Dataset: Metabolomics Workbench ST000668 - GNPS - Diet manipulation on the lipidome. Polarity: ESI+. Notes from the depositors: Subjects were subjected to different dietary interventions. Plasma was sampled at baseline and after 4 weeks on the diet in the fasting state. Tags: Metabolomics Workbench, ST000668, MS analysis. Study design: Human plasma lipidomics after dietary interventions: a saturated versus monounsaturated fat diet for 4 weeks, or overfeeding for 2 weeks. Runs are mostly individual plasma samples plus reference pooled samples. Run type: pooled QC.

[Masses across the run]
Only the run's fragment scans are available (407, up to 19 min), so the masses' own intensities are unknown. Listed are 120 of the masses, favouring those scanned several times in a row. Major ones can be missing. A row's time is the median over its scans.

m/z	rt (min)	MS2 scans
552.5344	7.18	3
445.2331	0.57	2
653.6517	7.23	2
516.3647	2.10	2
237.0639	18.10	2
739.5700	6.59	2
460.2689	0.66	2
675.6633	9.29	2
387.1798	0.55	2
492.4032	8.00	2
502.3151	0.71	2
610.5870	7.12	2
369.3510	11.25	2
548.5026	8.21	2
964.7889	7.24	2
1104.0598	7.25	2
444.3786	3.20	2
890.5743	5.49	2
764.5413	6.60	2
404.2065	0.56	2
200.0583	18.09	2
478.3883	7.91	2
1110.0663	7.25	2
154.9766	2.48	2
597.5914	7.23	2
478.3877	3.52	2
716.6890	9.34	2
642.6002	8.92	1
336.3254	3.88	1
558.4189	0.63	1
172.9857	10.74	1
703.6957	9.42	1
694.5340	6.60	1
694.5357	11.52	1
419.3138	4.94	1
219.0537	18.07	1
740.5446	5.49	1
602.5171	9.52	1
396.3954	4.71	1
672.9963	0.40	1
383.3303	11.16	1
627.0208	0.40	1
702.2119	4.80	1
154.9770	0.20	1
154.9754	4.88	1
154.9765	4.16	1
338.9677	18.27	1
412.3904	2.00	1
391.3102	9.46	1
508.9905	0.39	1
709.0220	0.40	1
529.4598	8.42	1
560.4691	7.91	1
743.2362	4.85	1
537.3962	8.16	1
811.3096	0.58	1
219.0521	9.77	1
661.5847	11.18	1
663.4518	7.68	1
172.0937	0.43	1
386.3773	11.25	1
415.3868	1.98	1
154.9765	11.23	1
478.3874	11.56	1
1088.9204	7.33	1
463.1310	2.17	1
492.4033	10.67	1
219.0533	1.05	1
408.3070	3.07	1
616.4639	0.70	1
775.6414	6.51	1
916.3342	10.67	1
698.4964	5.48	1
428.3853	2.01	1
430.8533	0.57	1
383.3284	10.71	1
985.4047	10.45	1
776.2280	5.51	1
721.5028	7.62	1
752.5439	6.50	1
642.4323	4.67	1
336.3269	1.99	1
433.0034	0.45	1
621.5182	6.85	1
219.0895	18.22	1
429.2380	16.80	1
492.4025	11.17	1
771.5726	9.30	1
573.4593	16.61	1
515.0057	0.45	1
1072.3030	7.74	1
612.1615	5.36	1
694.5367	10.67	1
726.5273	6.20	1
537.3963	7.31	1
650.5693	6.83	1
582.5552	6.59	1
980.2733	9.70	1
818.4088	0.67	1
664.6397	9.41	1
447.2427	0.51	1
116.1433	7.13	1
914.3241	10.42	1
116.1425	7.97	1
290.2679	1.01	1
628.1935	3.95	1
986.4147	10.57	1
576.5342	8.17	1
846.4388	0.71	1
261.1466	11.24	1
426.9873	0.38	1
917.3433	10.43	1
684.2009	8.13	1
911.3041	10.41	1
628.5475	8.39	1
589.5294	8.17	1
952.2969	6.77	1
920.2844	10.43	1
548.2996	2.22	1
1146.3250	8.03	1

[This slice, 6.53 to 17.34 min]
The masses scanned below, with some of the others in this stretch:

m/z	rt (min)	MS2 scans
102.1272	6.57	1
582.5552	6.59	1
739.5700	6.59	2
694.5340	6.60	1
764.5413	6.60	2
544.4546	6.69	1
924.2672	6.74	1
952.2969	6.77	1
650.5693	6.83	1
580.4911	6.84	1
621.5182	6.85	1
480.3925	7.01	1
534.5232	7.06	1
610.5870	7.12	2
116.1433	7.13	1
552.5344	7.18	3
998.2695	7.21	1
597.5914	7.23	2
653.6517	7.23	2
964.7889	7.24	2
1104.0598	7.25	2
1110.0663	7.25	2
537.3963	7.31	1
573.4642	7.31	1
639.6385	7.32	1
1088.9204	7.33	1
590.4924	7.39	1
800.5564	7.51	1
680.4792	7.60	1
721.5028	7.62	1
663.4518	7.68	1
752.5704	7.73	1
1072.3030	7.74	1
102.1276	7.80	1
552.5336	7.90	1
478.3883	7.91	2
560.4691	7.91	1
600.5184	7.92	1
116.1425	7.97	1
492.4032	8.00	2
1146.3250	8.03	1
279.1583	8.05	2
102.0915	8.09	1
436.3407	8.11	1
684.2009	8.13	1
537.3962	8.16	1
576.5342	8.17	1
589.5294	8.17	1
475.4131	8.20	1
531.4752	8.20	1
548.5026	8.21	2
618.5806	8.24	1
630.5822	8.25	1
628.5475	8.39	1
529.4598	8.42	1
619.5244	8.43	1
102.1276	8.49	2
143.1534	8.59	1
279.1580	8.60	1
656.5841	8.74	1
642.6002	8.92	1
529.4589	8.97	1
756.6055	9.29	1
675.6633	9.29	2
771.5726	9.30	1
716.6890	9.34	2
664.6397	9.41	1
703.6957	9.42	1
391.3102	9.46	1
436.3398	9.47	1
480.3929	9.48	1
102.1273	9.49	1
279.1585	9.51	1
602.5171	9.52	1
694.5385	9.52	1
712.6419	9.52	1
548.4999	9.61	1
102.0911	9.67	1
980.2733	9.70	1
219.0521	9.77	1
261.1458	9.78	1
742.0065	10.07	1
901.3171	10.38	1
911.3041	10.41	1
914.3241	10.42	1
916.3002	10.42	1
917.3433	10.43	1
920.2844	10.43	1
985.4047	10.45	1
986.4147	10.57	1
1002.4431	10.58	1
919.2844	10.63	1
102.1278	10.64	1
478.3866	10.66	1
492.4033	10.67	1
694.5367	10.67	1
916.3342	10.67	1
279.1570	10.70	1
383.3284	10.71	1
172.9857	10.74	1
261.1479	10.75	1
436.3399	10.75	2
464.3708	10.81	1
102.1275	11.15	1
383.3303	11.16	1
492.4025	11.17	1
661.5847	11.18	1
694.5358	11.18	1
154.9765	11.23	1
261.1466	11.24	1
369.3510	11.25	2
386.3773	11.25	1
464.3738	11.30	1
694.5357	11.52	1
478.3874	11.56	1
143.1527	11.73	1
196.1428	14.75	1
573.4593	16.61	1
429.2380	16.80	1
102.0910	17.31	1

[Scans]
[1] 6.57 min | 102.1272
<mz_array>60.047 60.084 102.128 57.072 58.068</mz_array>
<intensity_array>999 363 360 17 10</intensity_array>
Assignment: Ion formula probably C6H16N+. Some main peaks are unassigned, so the spectrum may be mixed.

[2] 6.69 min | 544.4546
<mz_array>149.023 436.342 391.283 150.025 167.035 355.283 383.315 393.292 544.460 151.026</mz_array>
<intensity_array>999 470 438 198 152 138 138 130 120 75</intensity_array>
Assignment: Ion formula probably C31H62NO6+. A better scan would help confirm this.

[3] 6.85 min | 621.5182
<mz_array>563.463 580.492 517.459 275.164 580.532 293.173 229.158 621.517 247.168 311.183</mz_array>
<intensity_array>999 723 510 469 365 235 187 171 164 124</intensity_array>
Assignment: Composition C37H69N2O5+; not identified further. This ion alone may not settle the call.

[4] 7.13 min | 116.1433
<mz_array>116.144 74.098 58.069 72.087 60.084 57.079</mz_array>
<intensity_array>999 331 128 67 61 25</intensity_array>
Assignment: Ion formula probably C7H18N+. The call may need more than this one scan.

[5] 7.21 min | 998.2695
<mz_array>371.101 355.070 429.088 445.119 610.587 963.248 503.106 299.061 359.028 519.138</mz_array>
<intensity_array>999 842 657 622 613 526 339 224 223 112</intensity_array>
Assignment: Likely siloxane background ion. Estimated probability 0.95.

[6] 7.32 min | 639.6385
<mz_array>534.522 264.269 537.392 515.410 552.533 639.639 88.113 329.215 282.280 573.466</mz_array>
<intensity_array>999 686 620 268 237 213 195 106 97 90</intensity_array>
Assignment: Likely inorganic or metal-containing ion. A better scan would help confirm this. Estimated probability 0.78.

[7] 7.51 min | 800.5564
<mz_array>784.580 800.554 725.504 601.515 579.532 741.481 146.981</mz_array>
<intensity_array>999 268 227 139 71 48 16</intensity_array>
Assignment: Ion formula probably C45H80NNaO7P+. This ion alone may not settle the call. Some main peaks are unassigned, so the spectrum may be mixed.

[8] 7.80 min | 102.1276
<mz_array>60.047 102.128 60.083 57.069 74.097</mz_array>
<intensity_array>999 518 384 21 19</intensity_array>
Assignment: Ion formula probably C6H16N+. Some main peaks are unassigned, so the spectrum may be mixed.

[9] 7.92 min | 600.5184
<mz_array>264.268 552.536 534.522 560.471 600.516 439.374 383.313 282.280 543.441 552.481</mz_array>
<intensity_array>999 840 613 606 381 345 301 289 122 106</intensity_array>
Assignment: Ion formula probably C35H70NO6+.

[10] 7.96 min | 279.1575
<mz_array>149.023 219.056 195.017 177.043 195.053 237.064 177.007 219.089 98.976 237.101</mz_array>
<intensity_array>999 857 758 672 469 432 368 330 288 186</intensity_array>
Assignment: Ion C16H23O4+, likely [M+H]+ of C16H22O4; structure open. Some main peaks are unassigned, so the spectrum may be mixed.

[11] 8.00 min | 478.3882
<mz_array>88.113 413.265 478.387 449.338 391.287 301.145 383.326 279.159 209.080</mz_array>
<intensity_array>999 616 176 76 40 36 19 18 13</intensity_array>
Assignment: Ion formula probably C29H52NO4+. A better scan would help confirm this.

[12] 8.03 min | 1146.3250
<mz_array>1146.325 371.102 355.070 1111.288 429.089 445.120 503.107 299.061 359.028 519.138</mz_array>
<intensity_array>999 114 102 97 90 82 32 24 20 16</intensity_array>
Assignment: Likely siloxane background ion. Estimated probability 0.95.

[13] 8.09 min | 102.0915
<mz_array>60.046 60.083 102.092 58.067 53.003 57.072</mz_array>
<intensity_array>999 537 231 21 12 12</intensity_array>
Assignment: Ion formula probably C5H12NO+. Some main peaks are unassigned, so the spectrum may be mixed.

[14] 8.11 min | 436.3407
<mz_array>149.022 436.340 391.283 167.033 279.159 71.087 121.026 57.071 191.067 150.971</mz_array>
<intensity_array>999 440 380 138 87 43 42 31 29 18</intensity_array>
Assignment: Ion C26H46NO4+, likely [M+NH4]+ of C26H42O4; structure open. Estimated probability 0.87. Class: Benzene and substituted derivatives. A better scan would help confirm this.
Candidates for C26H42O4 [M+NH4]+, with the chance of each:
10% Dinonyl phthalate, CCCCCCCCCOC(=O)c1ccccc1C(=O)OCCCCCCCCC
5% Octyl decyl phthalate, CCCCCCCCCCOC(=O)c1ccccc1C(=O)OCCCCCCCC
3% 1-O-heptyl 2-O-undecyl benzene-1,2-dicarboxylate, CCCCCCCCCCCOC(=O)c1ccccc1C(=O)OCCCCCCC
3% bis(2-ethylheptyl) benzene-1,2-dicarboxylate, CCCCCC(CC)COC(=O)c1ccccc1C(=O)OCC(CC)CCCCC
79% other
Peaks:
436.340 C26H46NO4+ precursor
279.159 C16H23O4+
167.033 C8H7O4+
149.022 C8H5O3+

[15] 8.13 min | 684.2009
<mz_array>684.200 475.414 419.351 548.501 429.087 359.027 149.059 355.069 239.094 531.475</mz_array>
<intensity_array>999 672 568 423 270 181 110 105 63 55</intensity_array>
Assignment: Likely siloxane background ion. A better scan would help confirm this. Estimated probability 0.93.

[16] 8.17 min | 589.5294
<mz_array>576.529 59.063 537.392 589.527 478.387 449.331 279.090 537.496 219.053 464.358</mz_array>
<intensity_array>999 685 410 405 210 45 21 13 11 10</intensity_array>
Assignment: Composition C37H69N2O3+; not identified further. This ion alone may not settle the call. Some main peaks are unassigned, so the spectrum may be mixed.

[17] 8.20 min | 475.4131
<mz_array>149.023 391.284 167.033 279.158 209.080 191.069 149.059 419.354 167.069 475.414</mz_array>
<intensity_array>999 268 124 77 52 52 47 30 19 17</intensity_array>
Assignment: Ion C31H55O3+, likely [M+H]+ of C31H54O3; structure open.

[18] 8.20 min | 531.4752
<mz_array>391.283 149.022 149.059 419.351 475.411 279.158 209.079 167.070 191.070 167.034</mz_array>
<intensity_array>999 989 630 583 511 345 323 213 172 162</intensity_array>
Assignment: Ion formula probably C35H63O3+.

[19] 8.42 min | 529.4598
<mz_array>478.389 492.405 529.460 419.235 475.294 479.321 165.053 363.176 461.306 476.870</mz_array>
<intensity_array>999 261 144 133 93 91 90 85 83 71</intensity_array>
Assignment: Ion formula probably C35H61O3+. A better scan would help confirm this. Some main peaks are unassigned, so the spectrum may be mixed.

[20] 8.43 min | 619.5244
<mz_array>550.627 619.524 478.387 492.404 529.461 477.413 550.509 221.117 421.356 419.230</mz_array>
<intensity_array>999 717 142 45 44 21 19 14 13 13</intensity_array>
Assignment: Ion formula probably C37H72NaO5+. This ion alone may not settle the call. Some main peaks are unassigned, so the spectrum may be mixed.

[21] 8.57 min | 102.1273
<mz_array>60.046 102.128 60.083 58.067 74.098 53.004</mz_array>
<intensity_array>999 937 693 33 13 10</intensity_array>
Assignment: Ion formula probably C6H16N+. Some main peaks are unassigned, so the spectrum may be mixed.

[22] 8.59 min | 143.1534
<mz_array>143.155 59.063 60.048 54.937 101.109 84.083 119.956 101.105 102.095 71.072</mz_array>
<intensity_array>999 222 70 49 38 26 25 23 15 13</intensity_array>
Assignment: Ion C8H19N2+, likely [M+H]+ of C8H18N2; structure open.

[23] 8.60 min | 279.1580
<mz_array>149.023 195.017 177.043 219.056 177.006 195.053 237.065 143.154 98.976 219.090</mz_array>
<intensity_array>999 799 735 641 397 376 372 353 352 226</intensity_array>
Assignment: Ion C16H23O4+, likely [M+H]+ of C16H22O4; structure open. Some main peaks are unassigned, so the spectrum may be mixed.

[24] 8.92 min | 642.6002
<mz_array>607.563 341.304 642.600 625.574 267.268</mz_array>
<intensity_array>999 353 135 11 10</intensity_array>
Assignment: Composition C39H80NO5+; not identified further.

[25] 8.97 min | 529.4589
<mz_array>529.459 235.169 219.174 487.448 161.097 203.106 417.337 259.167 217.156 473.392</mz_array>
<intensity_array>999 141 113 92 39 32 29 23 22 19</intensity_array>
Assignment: Ion formula probably C35H61O3+. Estimated probability 0.66.
Candidates for C35H60O3 [M+H]+, with the chance of each:
12% CCCCCCCCCCCCCCCCCCOC(=O)C=Cc1cc(C(C)(C)C)c(O)c(C(C)(C)C)c1
88% other
Peaks:
529.459 C35H61O3+ precursor
417.337 C27H45O3+
235.169 C15H23O2+
219.174 C15H23O+
203.106 C13H15O2+
161.097 C11H13O+

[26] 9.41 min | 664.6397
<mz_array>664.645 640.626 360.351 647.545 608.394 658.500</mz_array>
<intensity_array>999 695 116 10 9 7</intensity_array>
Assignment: Likely inorganic or metal-containing ion. Estimated probability 0.65.

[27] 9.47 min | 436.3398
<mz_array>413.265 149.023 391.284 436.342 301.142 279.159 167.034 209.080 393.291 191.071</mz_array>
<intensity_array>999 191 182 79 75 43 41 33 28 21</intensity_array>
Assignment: Ion formula probably C26H46NO4+. A better scan would help confirm this. Some main peaks are unassigned, so the spectrum may be mixed.

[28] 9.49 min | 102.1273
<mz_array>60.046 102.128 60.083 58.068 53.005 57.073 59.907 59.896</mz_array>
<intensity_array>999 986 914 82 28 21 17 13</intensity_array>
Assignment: Ion formula probably C6H16N+. Some main peaks are unassigned, so the spectrum may be mixed.

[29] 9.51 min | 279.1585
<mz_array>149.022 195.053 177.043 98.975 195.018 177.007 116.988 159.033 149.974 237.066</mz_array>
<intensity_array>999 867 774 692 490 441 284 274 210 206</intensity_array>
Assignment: Composition C16H23O4+; not identified further. Some main peaks are unassigned, so the spectrum may be mixed.

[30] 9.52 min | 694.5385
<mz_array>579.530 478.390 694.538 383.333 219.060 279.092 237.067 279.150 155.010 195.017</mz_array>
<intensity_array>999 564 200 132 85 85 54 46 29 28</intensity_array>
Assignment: Ion formula probably C37H77NO8P+.

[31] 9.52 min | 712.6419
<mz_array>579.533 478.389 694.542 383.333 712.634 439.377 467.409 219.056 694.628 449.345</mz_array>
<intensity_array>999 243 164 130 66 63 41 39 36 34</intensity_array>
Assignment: Ion C43H86NO6+, likely [M+NH4]+ of C43H82O6; structure open. A better scan would help confirm this. Estimated probability 0.72.
Peaks:
579.533 C37H71O4+
467.409 C29H55O4+
439.377 C27H51O4+

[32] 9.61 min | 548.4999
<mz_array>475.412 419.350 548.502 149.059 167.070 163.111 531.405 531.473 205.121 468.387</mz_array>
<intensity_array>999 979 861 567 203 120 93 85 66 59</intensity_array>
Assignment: Composition C35H66NO3+; not identified further.

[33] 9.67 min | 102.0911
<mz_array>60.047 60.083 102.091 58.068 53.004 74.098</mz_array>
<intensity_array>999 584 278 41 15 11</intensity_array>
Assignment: Ion formula probably C5H12NO+.

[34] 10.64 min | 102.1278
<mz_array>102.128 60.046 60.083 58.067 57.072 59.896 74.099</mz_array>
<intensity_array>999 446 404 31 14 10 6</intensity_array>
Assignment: Ion formula probably C6H16N+.

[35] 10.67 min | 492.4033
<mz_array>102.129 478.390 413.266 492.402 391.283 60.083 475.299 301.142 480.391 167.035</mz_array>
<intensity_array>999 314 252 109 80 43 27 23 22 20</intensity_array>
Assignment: Ion formula probably C30H54NO4+. A better scan would help confirm this. Estimated probability 0.80.
Peaks:
492.402 C30H54NO4+ precursor
478.390 C29H52NO4+ loss of CH2
391.283 C24H39O4+

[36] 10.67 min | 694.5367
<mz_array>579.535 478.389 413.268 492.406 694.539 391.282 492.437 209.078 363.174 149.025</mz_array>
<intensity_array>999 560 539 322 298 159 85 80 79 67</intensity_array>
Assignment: Composition C37H77NO8P+; not identified further. A better scan would help confirm this.

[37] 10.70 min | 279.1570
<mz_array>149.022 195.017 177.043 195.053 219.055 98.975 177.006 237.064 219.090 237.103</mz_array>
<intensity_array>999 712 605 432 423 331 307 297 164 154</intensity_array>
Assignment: Ion C16H23O4+, likely [M+H]+ of C16H22O4; structure open. Some main peaks are unassigned, so the spectrum may be mixed.

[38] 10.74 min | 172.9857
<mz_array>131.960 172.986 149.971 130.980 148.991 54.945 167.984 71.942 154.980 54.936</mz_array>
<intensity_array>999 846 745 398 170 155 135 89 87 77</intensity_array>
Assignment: Likely inorganic or metal-containing ion. Estimated probability 0.80.

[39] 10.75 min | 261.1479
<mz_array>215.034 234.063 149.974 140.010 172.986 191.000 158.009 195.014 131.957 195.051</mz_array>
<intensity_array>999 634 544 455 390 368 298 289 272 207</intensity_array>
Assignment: Composition C16H21O3+; not identified further. This ion alone may not settle the call. Some main peaks are unassigned, so the spectrum may be mixed.

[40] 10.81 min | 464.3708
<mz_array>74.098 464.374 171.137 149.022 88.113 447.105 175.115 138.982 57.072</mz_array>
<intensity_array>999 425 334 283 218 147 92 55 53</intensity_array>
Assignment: Ion formula probably C28H50NO4+. A better scan would help confirm this.

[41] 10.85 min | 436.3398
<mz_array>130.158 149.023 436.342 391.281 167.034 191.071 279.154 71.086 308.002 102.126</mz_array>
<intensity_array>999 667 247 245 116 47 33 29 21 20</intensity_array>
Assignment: Low-mass fragments fit 149.023 C8H5O3+, 130.158 C8H20N+. Possible markers: 149.023 (phthalate).

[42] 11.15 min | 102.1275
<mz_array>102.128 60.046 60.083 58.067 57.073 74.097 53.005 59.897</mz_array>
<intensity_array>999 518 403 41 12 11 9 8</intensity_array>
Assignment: Ion formula probably C6H16N+.

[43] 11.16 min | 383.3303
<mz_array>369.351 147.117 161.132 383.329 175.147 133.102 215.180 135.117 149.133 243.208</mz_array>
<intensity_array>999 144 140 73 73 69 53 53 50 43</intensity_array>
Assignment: Low-mass fragments fit 161.132 C12H17+, 149.133 C11H17+, 147.117 C11H15+, 135.117 C10H15+, 133.102 C10H13+.

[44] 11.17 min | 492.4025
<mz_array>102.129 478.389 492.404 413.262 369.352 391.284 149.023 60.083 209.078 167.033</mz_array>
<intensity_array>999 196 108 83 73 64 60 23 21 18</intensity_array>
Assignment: Ion formula probably C30H54NO4+. Possibly formed in the source. Estimated probability 0.66.
Peaks:
492.404 C30H54NO4+ precursor
478.389 C29H52NO4+ loss of CH2
391.284 C24H39O4+
369.352 C27H45+
149.023 C8H5O3+
102.129 C6H16N+

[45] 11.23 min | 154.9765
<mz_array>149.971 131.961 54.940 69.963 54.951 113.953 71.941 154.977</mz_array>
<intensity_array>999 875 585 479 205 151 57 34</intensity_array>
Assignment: Likely inorganic or metal-containing ion. Estimated probability 0.80.

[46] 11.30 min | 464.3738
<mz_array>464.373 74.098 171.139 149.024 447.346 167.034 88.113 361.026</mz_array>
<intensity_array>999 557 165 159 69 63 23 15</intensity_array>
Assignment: Ion formula probably C28H50NO4+.

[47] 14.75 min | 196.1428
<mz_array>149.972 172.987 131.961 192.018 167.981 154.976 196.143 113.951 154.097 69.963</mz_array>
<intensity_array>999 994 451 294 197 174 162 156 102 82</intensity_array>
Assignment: Precursor loses C3H6 to 154.097. Low-mass fragments fit 154.097 C7H12N3O+.

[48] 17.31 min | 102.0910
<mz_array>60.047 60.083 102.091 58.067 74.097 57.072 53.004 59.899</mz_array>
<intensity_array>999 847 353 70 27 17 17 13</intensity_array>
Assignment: Ion formula probably C5H12NO+.

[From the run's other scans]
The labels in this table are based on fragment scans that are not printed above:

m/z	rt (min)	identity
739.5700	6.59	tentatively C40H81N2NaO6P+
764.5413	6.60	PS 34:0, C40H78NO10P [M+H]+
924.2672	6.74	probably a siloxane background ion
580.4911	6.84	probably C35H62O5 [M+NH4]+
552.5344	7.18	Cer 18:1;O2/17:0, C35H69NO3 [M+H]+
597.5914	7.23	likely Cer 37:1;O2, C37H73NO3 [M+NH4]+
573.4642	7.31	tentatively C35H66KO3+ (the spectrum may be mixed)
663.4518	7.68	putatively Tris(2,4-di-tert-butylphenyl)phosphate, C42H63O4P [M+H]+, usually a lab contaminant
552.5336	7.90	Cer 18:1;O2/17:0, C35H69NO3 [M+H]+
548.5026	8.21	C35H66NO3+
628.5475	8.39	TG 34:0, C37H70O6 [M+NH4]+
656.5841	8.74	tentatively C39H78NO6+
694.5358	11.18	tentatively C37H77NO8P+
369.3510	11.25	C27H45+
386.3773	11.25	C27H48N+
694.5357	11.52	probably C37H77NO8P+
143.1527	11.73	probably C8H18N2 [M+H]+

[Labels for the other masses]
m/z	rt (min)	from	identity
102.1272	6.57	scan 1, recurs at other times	tentatively C6H16N+ (the spectrum may be mixed) (perhaps background, or a peak's tail)
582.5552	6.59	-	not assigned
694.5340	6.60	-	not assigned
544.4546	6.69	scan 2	tentatively C31H62NO6+
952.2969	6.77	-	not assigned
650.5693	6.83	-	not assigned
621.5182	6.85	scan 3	probably C37H69N2O5+
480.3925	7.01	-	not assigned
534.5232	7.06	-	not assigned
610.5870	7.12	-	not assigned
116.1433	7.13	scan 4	tentatively C7H18N+
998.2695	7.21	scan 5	probably a siloxane background ion
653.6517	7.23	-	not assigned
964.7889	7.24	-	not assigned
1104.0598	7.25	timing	probably [2M+H]+ of the molecule that gives 552.5344 (Cer 18:1;O2/17:0)
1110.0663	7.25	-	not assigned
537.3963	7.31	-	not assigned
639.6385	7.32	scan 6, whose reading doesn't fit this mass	not assigned
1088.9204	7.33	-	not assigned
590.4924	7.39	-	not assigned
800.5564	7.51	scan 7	tentatively C45H80NNaO7P+ (the spectrum may be mixed)
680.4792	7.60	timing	probably [M+NH4]+ of the molecule that gives 663.4518 (putatively Tris(2,4-di-tert-butylphenyl)phosphate), usually a lab contaminant
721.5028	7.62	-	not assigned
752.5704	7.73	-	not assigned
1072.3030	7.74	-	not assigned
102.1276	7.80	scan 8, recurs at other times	tentatively C6H16N+ (the spectrum may be mixed) (perhaps background, or a peak's tail)
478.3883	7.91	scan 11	tentatively C29H52NO4+
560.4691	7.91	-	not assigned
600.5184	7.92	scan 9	tentatively C35H70NO6+
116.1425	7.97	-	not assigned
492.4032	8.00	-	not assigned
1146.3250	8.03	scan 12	probably a siloxane background ion
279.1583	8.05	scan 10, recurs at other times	probably C16H22O4 [M+H]+ (the spectrum may be mixed) (perhaps background, or a peak's tail)
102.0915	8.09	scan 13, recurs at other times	tentatively C5H12NO+ (the spectrum may be mixed) (perhaps background, or a peak's tail)
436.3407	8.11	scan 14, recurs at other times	probably C26H42O4 [M+NH4]+ (perhaps background, or a peak's tail)
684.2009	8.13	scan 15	probably a siloxane background ion
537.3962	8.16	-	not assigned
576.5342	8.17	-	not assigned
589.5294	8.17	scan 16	probably C37H69N2O3+ (the spectrum may be mixed)
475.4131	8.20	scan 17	probably C31H54O3 [M+H]+
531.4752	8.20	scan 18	tentatively C35H63O3+
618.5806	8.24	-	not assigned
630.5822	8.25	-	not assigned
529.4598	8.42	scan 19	tentatively C35H61O3+ (the spectrum may be mixed)
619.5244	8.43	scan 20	tentatively C37H72NaO5+ (the spectrum may be mixed)
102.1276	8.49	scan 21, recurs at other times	tentatively C6H16N+ (the spectrum may be mixed) (perhaps background, or a peak's tail)
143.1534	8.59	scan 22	probably C8H18N2 [M+H]+
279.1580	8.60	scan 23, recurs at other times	probably C16H22O4 [M+H]+ (the spectrum may be mixed) (perhaps background, or a peak's tail)
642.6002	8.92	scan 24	probably C39H80NO5+
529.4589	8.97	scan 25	tentatively C35H61O3+
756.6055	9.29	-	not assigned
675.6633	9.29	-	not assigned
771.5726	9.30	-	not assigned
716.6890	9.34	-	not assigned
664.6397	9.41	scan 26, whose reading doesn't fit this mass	not assigned
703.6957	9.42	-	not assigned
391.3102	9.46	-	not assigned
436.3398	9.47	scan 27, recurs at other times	tentatively C26H46NO4+ (the spectrum may be mixed) (perhaps background, or a peak's tail)
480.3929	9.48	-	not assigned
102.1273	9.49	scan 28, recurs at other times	tentatively C6H16N+ (the spectrum may be mixed) (perhaps background, or a peak's tail)
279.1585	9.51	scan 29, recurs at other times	probably C16H23O4+ (the spectrum may be mixed) (perhaps background, or a peak's tail)
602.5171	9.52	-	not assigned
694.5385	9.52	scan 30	tentatively C37H77NO8P+
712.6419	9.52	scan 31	probably C43H82O6 [M+NH4]+
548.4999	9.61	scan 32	probably C35H66NO3+
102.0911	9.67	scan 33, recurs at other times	tentatively C5H12NO+ (perhaps background, or a peak's tail)
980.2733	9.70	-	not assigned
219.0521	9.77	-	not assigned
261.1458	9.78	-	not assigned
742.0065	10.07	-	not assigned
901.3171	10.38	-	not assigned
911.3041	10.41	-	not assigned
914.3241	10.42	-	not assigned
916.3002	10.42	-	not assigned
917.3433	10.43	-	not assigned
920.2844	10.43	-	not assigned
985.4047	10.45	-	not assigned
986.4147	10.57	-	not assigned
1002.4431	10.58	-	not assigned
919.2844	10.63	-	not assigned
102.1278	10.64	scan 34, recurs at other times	tentatively C6H16N+ (perhaps background, or a peak's tail)
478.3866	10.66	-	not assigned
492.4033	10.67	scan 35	tentatively C30H54NO4+
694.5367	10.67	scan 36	probably C37H77NO8P+
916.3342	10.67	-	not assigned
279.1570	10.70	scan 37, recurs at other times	probably C16H22O4 [M+H]+ (the spectrum may be mixed) (perhaps background, or a peak's tail)
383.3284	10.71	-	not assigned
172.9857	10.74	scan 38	probably an inorganic or metal-containing ion
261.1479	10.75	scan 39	probably C16H21O3+ (the spectrum may be mixed)
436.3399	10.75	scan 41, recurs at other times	not assigned (perhaps background, or a peak's tail)
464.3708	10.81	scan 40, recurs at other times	tentatively C28H50NO4+ (perhaps background, or a peak's tail)
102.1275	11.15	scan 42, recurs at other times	tentatively C6H16N+ (perhaps background, or a peak's tail)
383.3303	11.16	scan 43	not assigned
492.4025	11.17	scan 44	tentatively C30H54NO4+
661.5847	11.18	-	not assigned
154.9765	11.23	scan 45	probably an inorganic or metal-containing ion
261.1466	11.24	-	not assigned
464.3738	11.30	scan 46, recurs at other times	tentatively C28H50NO4+ (perhaps background, or a peak's tail)
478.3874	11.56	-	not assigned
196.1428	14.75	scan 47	not assigned
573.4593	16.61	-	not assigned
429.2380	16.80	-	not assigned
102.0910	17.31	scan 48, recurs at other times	tentatively C5H12NO+ (perhaps background, or a peak's tail)

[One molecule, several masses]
- At 7.18 min, 2 masses probably come from one molecule, Cer 18:1;O2/17:0 (C35H69NO3): 552.5344 [M+H]+ and 1104.0598 [2M+H]+.
- At 7.68 min, 2 masses probably come from one molecule, putatively Tris(2,4-di-tert-butylphenyl)phosphate (C42H63O4P), usually a lab contaminant: 663.4518 [M+H]+ and 680.4792 [M+NH4]+.